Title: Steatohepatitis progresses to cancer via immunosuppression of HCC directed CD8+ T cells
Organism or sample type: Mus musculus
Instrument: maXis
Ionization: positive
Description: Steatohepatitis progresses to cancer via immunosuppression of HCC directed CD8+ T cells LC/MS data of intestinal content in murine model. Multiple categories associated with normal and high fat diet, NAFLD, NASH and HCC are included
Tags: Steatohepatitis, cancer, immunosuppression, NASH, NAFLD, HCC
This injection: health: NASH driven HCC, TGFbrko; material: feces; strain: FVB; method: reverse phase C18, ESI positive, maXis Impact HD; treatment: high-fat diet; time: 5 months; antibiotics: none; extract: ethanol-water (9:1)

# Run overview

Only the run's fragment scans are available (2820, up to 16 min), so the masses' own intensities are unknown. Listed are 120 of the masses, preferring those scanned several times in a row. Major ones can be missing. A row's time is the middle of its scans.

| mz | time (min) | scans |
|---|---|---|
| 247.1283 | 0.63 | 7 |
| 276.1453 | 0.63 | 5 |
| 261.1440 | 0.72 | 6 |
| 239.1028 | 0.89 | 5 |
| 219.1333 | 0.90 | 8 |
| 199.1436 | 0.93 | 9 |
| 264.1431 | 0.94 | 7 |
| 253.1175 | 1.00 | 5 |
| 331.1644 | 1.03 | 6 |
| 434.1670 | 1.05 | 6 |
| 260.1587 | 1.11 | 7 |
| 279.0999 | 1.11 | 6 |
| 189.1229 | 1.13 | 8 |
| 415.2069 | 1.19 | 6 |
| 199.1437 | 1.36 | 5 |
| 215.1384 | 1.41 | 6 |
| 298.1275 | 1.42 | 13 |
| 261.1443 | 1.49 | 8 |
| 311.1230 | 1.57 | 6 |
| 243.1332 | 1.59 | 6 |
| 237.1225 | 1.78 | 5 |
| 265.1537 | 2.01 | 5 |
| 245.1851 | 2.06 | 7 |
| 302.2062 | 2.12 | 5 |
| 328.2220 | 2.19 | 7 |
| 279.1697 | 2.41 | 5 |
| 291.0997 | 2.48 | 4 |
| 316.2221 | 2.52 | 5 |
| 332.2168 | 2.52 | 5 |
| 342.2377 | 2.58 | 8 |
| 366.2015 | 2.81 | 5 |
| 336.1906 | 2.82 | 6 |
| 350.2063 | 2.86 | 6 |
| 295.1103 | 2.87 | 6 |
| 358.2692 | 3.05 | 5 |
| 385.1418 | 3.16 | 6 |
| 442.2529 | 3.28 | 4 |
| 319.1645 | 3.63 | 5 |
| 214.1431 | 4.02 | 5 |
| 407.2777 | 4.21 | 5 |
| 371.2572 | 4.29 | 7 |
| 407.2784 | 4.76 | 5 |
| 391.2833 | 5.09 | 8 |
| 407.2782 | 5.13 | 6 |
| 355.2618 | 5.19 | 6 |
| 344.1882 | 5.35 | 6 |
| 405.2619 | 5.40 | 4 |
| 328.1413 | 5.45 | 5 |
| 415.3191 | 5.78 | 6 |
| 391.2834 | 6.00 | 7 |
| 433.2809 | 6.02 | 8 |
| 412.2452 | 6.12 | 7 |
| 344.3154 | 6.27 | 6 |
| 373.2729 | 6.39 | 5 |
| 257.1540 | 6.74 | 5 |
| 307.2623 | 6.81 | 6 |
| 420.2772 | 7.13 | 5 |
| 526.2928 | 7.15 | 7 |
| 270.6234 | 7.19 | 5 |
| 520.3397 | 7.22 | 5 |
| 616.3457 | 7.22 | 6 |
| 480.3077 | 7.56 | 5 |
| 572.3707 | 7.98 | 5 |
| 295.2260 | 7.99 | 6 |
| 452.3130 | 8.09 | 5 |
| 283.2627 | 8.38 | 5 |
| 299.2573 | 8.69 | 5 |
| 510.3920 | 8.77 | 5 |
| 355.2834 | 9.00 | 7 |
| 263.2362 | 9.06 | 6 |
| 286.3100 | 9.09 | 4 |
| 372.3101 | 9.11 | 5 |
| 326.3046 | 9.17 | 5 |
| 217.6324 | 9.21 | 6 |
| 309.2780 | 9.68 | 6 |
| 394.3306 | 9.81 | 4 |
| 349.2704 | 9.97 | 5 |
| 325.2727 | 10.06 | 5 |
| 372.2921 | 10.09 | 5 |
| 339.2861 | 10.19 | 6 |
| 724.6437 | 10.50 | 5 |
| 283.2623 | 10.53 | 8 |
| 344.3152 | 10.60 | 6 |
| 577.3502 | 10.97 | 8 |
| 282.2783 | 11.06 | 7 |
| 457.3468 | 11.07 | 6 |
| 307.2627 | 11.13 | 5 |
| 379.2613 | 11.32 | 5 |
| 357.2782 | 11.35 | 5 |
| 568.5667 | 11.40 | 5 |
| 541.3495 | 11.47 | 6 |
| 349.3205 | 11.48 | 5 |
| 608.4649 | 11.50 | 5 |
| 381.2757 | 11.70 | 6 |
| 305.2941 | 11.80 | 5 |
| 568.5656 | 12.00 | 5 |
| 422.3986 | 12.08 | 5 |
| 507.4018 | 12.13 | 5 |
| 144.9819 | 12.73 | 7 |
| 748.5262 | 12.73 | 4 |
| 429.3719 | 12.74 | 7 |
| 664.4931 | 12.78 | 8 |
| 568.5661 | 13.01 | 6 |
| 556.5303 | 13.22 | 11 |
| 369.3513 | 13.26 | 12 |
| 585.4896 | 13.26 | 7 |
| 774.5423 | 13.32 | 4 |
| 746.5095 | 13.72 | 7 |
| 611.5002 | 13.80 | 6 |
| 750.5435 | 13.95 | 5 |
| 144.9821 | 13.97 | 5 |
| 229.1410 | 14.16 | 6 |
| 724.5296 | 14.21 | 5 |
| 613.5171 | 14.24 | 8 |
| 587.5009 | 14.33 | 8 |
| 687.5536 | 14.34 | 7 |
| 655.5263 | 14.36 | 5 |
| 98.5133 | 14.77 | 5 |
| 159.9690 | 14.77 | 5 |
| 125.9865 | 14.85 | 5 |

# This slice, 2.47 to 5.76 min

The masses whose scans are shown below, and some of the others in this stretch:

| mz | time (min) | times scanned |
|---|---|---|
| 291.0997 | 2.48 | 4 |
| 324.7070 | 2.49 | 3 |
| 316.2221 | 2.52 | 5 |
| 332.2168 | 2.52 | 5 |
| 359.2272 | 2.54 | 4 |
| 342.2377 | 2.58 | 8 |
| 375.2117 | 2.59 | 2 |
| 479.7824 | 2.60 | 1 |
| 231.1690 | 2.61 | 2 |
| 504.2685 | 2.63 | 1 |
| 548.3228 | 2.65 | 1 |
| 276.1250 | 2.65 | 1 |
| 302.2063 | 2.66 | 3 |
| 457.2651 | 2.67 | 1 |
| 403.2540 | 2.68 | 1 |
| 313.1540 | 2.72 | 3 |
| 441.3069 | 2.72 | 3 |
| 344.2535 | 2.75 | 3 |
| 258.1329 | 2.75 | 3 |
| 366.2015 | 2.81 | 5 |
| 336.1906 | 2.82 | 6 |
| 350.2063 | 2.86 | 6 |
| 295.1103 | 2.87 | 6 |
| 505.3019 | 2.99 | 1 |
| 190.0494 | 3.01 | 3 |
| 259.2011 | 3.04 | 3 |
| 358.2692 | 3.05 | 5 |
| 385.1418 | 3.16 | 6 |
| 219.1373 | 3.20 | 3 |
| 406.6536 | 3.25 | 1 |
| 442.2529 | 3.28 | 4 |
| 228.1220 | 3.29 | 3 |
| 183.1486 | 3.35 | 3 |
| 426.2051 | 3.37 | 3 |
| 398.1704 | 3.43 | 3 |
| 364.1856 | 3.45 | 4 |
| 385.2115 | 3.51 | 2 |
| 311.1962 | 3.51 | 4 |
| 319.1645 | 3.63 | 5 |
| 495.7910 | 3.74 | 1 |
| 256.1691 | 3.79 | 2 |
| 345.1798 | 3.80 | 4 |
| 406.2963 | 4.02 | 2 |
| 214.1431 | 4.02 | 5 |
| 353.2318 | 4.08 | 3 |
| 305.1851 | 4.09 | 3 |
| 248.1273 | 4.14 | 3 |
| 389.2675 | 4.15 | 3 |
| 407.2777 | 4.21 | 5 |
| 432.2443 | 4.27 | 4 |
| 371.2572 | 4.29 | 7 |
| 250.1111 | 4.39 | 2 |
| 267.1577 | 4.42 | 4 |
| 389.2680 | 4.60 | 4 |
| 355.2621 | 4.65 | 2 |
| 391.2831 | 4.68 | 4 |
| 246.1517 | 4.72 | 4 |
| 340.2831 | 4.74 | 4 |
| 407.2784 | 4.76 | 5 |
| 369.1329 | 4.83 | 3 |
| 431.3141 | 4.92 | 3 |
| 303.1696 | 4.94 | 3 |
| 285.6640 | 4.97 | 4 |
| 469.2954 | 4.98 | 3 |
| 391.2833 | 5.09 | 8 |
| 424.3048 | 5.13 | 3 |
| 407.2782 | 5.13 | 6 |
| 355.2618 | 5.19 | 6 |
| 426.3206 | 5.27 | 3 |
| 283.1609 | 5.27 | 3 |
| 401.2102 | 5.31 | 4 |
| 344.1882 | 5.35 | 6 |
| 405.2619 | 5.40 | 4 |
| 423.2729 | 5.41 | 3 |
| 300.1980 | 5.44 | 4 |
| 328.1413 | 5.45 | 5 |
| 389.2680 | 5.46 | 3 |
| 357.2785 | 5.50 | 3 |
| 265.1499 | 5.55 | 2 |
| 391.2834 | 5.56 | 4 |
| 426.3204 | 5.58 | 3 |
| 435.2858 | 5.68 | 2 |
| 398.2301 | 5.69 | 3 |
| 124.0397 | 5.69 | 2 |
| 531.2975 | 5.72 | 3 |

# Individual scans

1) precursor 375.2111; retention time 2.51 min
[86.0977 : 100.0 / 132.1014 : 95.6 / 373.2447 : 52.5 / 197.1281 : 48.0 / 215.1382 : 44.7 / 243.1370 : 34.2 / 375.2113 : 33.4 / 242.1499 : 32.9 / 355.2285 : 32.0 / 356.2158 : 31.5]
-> No annotation.

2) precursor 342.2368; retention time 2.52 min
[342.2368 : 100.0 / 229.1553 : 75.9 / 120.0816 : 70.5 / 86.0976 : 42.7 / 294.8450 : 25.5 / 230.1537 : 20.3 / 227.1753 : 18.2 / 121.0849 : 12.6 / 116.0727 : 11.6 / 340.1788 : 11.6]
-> Low-mass fragments fit 120.0816 C8H10N+.

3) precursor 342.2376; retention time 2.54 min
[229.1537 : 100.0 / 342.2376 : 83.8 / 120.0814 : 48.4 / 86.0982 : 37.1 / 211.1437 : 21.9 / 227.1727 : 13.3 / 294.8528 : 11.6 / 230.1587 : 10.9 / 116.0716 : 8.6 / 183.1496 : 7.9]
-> The ion is C17H32N3O4+. This scan alone may not settle the call.

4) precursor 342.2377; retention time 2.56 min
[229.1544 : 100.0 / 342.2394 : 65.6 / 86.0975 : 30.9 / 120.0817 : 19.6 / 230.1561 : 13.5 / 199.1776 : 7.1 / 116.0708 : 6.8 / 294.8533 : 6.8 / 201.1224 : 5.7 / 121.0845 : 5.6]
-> [M+H]+ of C17H31N3O4; probably diprotin A, CCC(C)C(N)C(=O)N1CCCC1C(=O)NC(C(=O)O)C(C)CC or a near isomer. Likely class: Carboxylic acids and derivatives.
Ranked candidates for C17H31N3O4 [M+H]+: diprotin A, CCC(C)C(N)C(=O)N1CCCC1C(=O)NC(C(=O)O)C(C)CC (31%) | Leu-Pro-Ile, CCC(C)C(NC(=O)C1CCCN1C(=O)C(N)CC(C)C)C(=O)O (6%) | Ile-Pro-Leu, CCC(C)C(N)C(=O)N1CCCC1C(=O)NC(CC(C)C)C(=O)O (4%) | Leu-Pro-Leu, CC(C)CC(N)C(=O)N1CCCC1C(=O)NC(CC(C)C)C(=O)O (3%) | other (56%)
Fragment ions: 86.0975 C5H12N+ | 116.0708 C5H10NO2+ | 120.0817 C8H10N+ | 229.1544 C11H21N2O3+ | 342.2394 precursor

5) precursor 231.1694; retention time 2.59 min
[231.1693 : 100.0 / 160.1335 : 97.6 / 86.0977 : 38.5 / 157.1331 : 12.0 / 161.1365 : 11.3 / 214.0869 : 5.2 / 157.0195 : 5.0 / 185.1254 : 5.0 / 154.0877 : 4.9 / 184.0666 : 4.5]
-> Ion C11H23N2O3+, likely [M+H]+ of C11H22N2O3; structure open. This scan alone may not settle the call.
Fragment ions: 157.1331 C8H17N2O+ loss of C3H6O2 | 160.1335 C8H18NO2+ loss of C3H5NO | 231.1693 precursor

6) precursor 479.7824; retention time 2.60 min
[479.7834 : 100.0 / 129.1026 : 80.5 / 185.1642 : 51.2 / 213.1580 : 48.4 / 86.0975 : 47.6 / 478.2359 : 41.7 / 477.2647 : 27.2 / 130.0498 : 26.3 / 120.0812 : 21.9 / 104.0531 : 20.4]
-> Low-mass fragments fit 130.0498 C5H8NO3+, 129.1026 C6H13N2O+, 120.0812 C8H10N+.

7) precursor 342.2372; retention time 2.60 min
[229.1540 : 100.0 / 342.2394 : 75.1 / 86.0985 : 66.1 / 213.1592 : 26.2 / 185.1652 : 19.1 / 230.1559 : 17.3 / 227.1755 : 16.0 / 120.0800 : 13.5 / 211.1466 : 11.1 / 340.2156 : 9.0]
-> Ion C17H32N3O4+, likely [M+H]+ of C17H31N3O4; structure open. This scan alone may not settle the call.
Ranked candidates for C17H31N3O4 [M+H]+: Ile-Ile-Pro, CCC(C)C(N)C(=O)NC(C(=O)N1CCCC1C(=O)O)C(C)CC (13%) | diprotin A, CCC(C)C(N)C(=O)N1CCCC1C(=O)NC(C(=O)O)C(C)CC (9%) | Leu-Ile-Pro, CCC(C)C(NC(=O)C(N)CC(C)C)C(=O)N1CCCC1C(=O)O (7%) | Ile-Leu-Pro, CCC(C)C(N)C(=O)NC(CC(C)C)C(=O)N1CCCC1C(=O)O (5%) | Leu-Leu-Pro, CC(C)CC(N)C(=O)NC(CC(C)C)C(=O)N1CCCC1C(=O)O (5%) | other (61%)
Fragment ions: 185.1652 C10H21N2O+ | 213.1592 C11H21N2O2+ | 227.1755 C12H23N2O2+ | 229.1540 C11H21N2O3+ | 342.2394 precursor

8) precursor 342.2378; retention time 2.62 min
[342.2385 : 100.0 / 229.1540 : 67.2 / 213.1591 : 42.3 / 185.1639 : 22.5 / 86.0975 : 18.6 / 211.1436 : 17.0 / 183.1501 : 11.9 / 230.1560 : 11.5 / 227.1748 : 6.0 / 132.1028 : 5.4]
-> Tentatively diprotin A, CCC(C)C(N)C(=O)N1CCCC1C(=O)NC(C(=O)O)C(C)CC or a related isomer (C17H31N3O4, [M+H]+). Likely class: Carboxylic acids and derivatives.
Ranked candidates for C17H31N3O4 [M+H]+: diprotin A, CCC(C)C(N)C(=O)N1CCCC1C(=O)NC(C(=O)O)C(C)CC (16%) | other (84%)
Fragment ions: 86.0975 C5H12N+ | 132.1028 C6H14NO2+ | 183.1501 C10H19N2O+ | 211.1436 C11H19N2O2+ | 213.1591 C11H21N2O2+ | 227.1748 C12H23N2O2+ | 229.1540 C11H21N2O3+ | 342.2385 precursor

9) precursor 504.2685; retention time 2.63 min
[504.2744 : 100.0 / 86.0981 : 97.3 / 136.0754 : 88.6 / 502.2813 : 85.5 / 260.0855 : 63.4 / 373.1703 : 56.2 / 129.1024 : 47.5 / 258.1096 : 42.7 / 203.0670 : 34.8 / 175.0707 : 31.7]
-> Unassigned.

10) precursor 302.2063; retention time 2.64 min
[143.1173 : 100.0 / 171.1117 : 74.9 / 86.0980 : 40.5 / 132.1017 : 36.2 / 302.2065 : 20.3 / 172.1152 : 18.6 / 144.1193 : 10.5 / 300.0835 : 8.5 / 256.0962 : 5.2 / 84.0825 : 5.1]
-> Ion formula probably C14H28N3O4+. This scan alone may not settle the call.

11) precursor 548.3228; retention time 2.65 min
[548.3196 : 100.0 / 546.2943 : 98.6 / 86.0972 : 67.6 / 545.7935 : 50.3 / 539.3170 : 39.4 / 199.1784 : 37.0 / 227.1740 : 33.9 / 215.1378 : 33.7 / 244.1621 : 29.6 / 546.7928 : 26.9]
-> Low-mass fragments fit 86.0972 C5H12N+.

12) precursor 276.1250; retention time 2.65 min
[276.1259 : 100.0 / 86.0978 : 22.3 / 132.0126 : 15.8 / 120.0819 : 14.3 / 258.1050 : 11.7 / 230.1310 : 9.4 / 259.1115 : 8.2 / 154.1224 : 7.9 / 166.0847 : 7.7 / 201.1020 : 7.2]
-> Ion formula probably C12H22NO4S+. This scan alone may not settle the call.

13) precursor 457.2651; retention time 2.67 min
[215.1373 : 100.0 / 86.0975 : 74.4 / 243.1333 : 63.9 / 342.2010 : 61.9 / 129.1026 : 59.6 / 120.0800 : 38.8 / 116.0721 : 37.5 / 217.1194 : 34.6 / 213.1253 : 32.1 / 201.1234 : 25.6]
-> Low-mass fragments fit 129.1026 C6H13N2O+.

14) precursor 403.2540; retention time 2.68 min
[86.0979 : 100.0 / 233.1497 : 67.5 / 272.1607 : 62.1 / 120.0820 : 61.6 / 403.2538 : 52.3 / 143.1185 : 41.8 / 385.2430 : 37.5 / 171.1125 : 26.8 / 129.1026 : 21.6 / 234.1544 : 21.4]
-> Ion formula probably C18H35N4O6+. This scan alone may not settle the call.

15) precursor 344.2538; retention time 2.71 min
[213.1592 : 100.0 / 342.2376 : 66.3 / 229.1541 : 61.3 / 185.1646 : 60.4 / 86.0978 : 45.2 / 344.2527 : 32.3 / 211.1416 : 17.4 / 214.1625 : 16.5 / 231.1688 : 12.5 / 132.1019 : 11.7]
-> Ion C17H34N3O4+, likely [M+H]+ of C17H33N3O4; structure open.
Fragment ions: 132.1019 C6H14NO2+ | 185.1646 C10H21N2O+ | 213.1592 C11H21N2O2+ | 229.1541 C11H21N2O3+ | 344.2527 precursor

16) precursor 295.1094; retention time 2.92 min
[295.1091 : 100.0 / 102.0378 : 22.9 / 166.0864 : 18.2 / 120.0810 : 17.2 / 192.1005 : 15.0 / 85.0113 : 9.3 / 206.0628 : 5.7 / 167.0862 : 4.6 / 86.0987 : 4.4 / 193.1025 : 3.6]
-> Low-mass fragments fit 120.0810 C8H10N+.

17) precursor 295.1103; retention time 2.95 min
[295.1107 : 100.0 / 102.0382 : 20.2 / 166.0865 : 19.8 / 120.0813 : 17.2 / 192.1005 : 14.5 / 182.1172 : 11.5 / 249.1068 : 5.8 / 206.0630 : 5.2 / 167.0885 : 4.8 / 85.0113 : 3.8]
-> Ion C14H19N2O3S+, likely [M+H]+ of C14H18N2O3S; structure open. Likely class: Carboxylic acids and derivatives.
Ranked candidates for C14H18N2O3S [M+H]+: CC1NC(C(=O)NC(Cc2ccccc2)C(=O)O)CS1 (20%) | other (80%)
Fragment ions: 85.0113 C4H5S+ | 102.0382 C4H8NS+ | 120.0813 C8H10N+ | 166.0865 C9H12NO2+ | 182.1172 C10H16NO2+ | 206.0630 C11H12NOS+ loss of C3H7NO2 | 249.1068 C13H17N2OS+ loss of CH2O2 | 295.1107 precursor

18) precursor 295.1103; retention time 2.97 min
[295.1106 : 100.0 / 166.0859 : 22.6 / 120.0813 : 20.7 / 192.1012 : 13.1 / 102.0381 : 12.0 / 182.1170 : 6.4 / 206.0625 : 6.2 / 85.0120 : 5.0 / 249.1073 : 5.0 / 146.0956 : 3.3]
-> Ion C14H19N2O3S+, likely [M+H]+ of C14H18N2O3S; structure open. Likely class: Carboxylic acids and derivatives.
Ranked candidates for C14H18N2O3S [M+H]+: CC1NC(C(=O)NC(Cc2ccccc2)C(=O)O)CS1 (20%) | other (80%)
Fragment ions: 102.0381 C4H8NS+ | 120.0813 C8H10N+ | 166.0859 C9H12NO2+ | 182.1170 C10H16NO2+ | 192.1012 C11H14NO2+ | 249.1073 C13H17N2OS+ loss of CH2O2 | 295.1106 precursor

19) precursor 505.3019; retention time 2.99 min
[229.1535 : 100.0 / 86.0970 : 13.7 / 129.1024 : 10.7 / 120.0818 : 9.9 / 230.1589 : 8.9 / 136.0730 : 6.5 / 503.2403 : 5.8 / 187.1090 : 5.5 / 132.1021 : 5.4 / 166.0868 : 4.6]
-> Ion formula probably C26H41N4O6+. This scan alone may not settle the call.

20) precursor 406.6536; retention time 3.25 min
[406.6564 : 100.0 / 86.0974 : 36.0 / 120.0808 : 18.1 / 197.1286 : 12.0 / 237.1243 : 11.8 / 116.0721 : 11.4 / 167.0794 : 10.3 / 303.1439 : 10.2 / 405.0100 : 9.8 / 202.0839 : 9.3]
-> Low-mass fragments fit 120.0808 C8H10N+, 86.0974 C5H12N+.

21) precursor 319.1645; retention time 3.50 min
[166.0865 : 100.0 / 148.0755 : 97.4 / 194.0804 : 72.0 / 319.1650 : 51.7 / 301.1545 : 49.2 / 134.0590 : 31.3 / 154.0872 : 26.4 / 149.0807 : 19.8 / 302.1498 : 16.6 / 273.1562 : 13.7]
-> Ion C17H23N2O4+, likely [M+H]+ of C17H22N2O4; structure open.
Fragment ions: 148.0755 C9H10NO+ | 154.0872 C8H12NO2+ | 166.0865 C9H12NO2+ | 301.1545 C17H21N2O3+ loss of H2O | 319.1650 precursor

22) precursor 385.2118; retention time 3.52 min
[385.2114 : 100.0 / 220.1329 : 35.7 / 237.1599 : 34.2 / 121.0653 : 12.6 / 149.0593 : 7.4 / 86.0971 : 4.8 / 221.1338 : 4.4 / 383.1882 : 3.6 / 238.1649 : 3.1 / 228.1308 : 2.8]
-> The ion is C22H29N2O4+.
Fragment ions: 86.0971 C5H12N+ | 121.0653 C8H9O+ | 149.0593 C9H9O2+ | 220.1329 C13H18NO2+ | 237.1599 C13H21N2O2+ | 385.2114 precursor

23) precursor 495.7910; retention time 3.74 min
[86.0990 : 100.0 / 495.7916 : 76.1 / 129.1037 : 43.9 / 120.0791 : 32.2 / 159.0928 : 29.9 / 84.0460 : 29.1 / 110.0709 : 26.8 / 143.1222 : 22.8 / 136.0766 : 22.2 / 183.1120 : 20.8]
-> Low-mass fragments fit 136.0766 C8H10NO+, 110.0709 C5H8N3+.

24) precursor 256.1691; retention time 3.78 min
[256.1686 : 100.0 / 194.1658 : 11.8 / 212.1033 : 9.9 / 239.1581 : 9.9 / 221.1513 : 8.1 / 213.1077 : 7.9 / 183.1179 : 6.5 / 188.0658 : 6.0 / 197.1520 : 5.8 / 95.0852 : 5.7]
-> Ion formula probably C17H22NO+.

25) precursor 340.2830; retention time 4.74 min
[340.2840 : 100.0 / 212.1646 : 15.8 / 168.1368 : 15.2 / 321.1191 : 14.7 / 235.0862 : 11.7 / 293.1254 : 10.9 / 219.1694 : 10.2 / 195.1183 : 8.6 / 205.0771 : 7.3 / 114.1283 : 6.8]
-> Ion formula probably C20H38NO3+.

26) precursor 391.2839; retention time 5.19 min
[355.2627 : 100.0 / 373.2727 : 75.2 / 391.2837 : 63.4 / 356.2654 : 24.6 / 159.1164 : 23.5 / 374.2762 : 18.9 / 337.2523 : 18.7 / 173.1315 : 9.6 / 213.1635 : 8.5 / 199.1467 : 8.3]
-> The ion is C24H39O4+. Likely class: Steroids and steroid derivatives.
Fragment ions: 159.1164 C12H15+ | 213.1635 C16H21+ | 337.2523 C24H33O+ loss of 3 H2O | 355.2627 C24H35O2+ loss of 2 H2O | 373.2727 C24H37O3+ loss of H2O | 391.2837 precursor

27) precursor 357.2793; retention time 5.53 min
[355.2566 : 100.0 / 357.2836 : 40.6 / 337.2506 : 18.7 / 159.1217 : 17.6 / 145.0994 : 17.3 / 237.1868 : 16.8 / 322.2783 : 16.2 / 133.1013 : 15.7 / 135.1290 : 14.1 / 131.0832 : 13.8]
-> The ion is C24H37O2+. This scan alone may not settle the call. Some main peaks are unassigned, so the spectrum may be mixed.

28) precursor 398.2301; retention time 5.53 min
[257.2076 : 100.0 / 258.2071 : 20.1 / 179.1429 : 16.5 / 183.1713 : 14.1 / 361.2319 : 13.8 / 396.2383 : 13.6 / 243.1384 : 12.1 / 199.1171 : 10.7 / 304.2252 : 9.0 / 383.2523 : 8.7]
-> Ion formula probably C17H37NO7P+.

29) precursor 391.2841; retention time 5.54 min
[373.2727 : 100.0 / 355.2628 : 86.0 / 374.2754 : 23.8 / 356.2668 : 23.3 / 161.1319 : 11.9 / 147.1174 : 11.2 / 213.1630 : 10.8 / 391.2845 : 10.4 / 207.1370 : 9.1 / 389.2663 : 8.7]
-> The ion is C24H39O4+. This scan alone may not settle the call.
Ranked candidates for C24H38O4 [M+H]+: 7alpha-hydroxy-3-oxo-5beta-cholan-24-oate, CC(CCC(=O)O)C1CCC2C3C(O)CC4CC(=O)CCC4(C)C3CCC12C (6%) | 3a,7k-chenodeoxy-cholic-acid, CC(CCC(=O)O)C1CCC2C3C(=O)CC4CC(O)CCC4(C)C3CCC12C (6%) | 12alpha-hydroxy-3-oxo-5beta-cholan-24-oate, CC(CCC(=O)O)C1CCC2C3CCC4CC(=O)CCC4(C)C3CC(O)C12C (5%) | 3beta-Hydroxy-11-oxo-5beta-cholan-24-oic Acid, CC(CCC(=O)O)C1CCC2C3CCC4CC(O)CCC4(C)C3C(=O)CC12C (4%) | other (79%)
Fragment ions: 147.1174 C11H15+ | 161.1319 C12H17+ | 355.2628 C24H35O2+ loss of 2 H2O | 373.2727 C24H37O3+ loss of H2O | 391.2845 precursor

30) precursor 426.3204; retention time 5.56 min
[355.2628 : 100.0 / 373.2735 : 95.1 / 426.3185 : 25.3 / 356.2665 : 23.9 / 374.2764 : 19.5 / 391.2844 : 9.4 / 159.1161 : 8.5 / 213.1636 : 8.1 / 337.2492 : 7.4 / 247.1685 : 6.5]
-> [M+NH4]+ of C24H40O5: cholic acid, CC(CCC(=O)O)C1CCC2C3C(O)CC4CC(O)CCC4(C)C3CC(O)C12C, or an isomer much like it. Likely class: Steroids and steroid derivatives.
Ranked candidates for C24H40O5 [M+NH4]+: cholic acid, CC(CCC(=O)O)C1CCC2C3C(O)CC4CC(O)CCC4(C)C3CC(O)C12C (36%) | Muricholic acid, CC(CCC(=O)O)C1CCC2C3C(O)C(O)C4CC(O)CCC4(C)C3CCC12C (16%) | 1,3,12-Trihydroxycholan-24-oic acid, CC(CCC(=O)O)C1CCC2C3CCC4CC(O)CC(O)C4(C)C3CC(O)C12C (5%) | avicholic acid, CC(CCC(=O)O)C1C(O)CC2C3C(O)CC4CC(O)CCC4(C)C3CCC21C (4%) | 6a,12a-Dihydroxylithocholic acid, CC(CCC(=O)O)C1CCC2C3CC(O)C4CC(O)CCC4(C)C3CC(O)C12C (4%) | other (35%)
Fragment ions: 213.1636 C16H21+ | 355.2628 C24H35O2+ | 373.2735 C24H37O3+ loss of 2 H2O + NH3 | 391.2844 C24H39O4+ loss of H2O + NH3 | 426.3185 precursor

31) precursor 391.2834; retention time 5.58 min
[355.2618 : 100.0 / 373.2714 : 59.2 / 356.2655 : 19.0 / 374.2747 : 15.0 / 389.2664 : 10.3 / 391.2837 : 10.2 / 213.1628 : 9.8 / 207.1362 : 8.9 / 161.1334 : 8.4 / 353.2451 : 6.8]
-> Comes out with scan 30, and together they fit one molecule, C24H40O5, as [M+NH4]+ there and [M+H-H2O]+ here. The ion is then C24H39O4+.

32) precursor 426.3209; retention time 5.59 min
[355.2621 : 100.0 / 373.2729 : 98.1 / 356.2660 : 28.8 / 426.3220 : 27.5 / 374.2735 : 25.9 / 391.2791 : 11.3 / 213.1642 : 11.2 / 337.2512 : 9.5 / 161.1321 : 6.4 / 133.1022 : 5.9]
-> C24H40O5, [M+NH4]+: cholic acid or an isomer (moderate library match). CC(CCC(=O)O)C1CCC2C3C(O)CC4CC(O)CCC4(C)C3CC(O)C12C. Class: Lipids and lipid-like molecules / Steroids and steroid derivatives.
Fragment ions: 133.1022 C10H13+ | 161.1321 C12H17+ | 213.1642 C16H21+ | 355.2621 C24H35O2+ | 373.2729 C24H37O3+ loss of 2 H2O + NH3 | 426.3220 precursor

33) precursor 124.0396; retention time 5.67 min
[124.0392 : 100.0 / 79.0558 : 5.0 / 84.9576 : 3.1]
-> Ion formula probably C6H6NO2+. This scan alone may not settle the call.

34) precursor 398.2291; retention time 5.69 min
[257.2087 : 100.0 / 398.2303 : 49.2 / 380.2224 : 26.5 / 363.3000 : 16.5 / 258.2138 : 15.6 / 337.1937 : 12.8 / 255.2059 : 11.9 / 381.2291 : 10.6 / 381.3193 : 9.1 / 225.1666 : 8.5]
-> Ion formula probably C17H37NO7P+.

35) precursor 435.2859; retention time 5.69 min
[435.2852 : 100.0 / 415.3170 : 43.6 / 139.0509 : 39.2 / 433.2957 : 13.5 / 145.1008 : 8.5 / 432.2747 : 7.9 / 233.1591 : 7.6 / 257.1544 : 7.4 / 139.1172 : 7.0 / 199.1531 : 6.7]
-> The ion is C27H40NaO3+. Another ion of the same compound would help confirm this.

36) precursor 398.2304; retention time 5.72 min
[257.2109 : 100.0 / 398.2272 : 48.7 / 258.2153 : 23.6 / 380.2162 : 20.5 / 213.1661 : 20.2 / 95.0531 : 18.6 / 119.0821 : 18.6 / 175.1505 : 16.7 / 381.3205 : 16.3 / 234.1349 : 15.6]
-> Fragments are those of a lysophosphatidylethanolamine. Mass fits LPE 12:0, C17H36NO7P, as [M+H]+.
Fragment ions: 257.2109 C15H29O3+ | 398.2272 precursor

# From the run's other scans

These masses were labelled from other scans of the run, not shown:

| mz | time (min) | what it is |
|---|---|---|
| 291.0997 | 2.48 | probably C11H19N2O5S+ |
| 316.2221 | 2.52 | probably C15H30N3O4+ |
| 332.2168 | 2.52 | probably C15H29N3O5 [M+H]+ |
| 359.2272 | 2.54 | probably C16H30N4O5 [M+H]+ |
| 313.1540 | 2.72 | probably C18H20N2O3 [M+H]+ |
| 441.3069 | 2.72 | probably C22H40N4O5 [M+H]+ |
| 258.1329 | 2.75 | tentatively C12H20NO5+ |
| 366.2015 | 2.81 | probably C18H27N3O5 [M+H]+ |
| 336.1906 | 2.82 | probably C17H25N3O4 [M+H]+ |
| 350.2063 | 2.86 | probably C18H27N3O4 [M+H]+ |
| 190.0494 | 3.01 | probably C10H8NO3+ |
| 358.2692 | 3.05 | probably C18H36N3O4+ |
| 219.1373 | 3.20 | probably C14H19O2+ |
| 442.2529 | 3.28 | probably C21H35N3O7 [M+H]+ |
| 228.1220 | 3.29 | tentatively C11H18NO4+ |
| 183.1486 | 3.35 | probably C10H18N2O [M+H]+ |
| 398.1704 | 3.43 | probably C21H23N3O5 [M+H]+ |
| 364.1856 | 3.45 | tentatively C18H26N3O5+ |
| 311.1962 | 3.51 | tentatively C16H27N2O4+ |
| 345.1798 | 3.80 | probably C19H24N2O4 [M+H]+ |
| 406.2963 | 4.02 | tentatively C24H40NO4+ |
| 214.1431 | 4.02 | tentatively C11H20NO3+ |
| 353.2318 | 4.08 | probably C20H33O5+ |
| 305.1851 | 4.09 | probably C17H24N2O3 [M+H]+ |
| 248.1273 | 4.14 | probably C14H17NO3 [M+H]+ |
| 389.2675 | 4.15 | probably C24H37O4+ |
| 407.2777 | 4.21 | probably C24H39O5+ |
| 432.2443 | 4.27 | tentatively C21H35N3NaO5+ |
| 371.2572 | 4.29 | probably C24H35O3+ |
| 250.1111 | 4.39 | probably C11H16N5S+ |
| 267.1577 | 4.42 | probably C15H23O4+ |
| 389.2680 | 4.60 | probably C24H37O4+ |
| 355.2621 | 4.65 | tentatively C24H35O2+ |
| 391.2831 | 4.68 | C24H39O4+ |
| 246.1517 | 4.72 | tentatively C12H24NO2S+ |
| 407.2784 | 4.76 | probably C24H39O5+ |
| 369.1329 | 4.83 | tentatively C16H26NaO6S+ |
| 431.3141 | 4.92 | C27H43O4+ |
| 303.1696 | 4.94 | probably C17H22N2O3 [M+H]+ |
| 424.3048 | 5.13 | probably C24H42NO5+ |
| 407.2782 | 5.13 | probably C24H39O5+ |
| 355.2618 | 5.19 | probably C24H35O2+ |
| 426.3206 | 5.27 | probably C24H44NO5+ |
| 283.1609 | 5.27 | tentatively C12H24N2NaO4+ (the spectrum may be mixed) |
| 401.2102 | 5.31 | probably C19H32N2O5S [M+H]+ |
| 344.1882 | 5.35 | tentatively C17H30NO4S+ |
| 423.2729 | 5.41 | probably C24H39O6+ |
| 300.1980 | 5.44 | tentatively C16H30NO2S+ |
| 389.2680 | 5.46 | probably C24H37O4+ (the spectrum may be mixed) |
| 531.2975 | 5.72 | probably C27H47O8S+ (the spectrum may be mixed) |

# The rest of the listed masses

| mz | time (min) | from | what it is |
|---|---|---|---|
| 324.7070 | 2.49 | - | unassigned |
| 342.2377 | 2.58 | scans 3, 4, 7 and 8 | likely diprotin A or an isomer, C17H31N3O4 [M+H]+ |
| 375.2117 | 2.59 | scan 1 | unassigned |
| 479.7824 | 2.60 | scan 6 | unassigned |
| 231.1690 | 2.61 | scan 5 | probably C11H22N2O3 [M+H]+ |
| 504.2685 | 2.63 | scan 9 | unassigned |
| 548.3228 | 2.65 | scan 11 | unassigned |
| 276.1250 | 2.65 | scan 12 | tentatively C12H22NO4S+ |
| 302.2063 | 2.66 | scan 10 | tentatively C14H28N3O4+ |
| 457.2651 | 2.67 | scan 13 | unassigned |
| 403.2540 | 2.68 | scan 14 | tentatively C18H35N4O6+ |
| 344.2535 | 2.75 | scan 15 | probably C17H33N3O4 [M+H]+ |
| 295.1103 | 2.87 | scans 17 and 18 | probably C14H18N2O3S [M+H]+ |
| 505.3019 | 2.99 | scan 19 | tentatively C26H41N4O6+ |
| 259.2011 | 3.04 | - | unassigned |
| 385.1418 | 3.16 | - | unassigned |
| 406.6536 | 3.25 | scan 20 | unassigned |
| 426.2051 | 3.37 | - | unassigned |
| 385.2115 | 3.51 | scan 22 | C22H29N2O4+ |
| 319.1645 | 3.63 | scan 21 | probably C17H22N2O4 [M+H]+ |
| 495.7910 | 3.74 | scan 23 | unassigned |
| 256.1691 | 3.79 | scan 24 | tentatively C17H22NO+ |
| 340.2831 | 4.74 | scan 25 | tentatively C20H38NO3+ |
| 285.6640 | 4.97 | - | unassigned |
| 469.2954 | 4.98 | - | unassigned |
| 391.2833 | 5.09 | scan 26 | C24H39O4+ |
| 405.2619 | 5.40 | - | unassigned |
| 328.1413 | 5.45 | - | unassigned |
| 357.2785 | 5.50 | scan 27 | probably C24H37O2+ (the spectrum may be mixed) |
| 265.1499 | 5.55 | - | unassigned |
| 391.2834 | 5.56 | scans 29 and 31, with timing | probably [M+H-H2O]+ of the molecule that gives 426.3204 (cholic acid or an isomer) |
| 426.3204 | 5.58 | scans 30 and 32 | cholic acid or an isomer, C24H40O5 [M+NH4]+ |
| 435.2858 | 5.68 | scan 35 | probably C27H40NaO3+ |
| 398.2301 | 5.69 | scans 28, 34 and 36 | LPE 12:0, C17H36NO7P [M+H]+ |
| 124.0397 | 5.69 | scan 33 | tentatively C6H6NO2+ |

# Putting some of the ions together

- At 5.58 min, 2 masses probably come from one molecule, cholic acid or an isomer (C24H40O5): 426.3204 [M+NH4]+ and 391.2834 [M+H-H2O]+.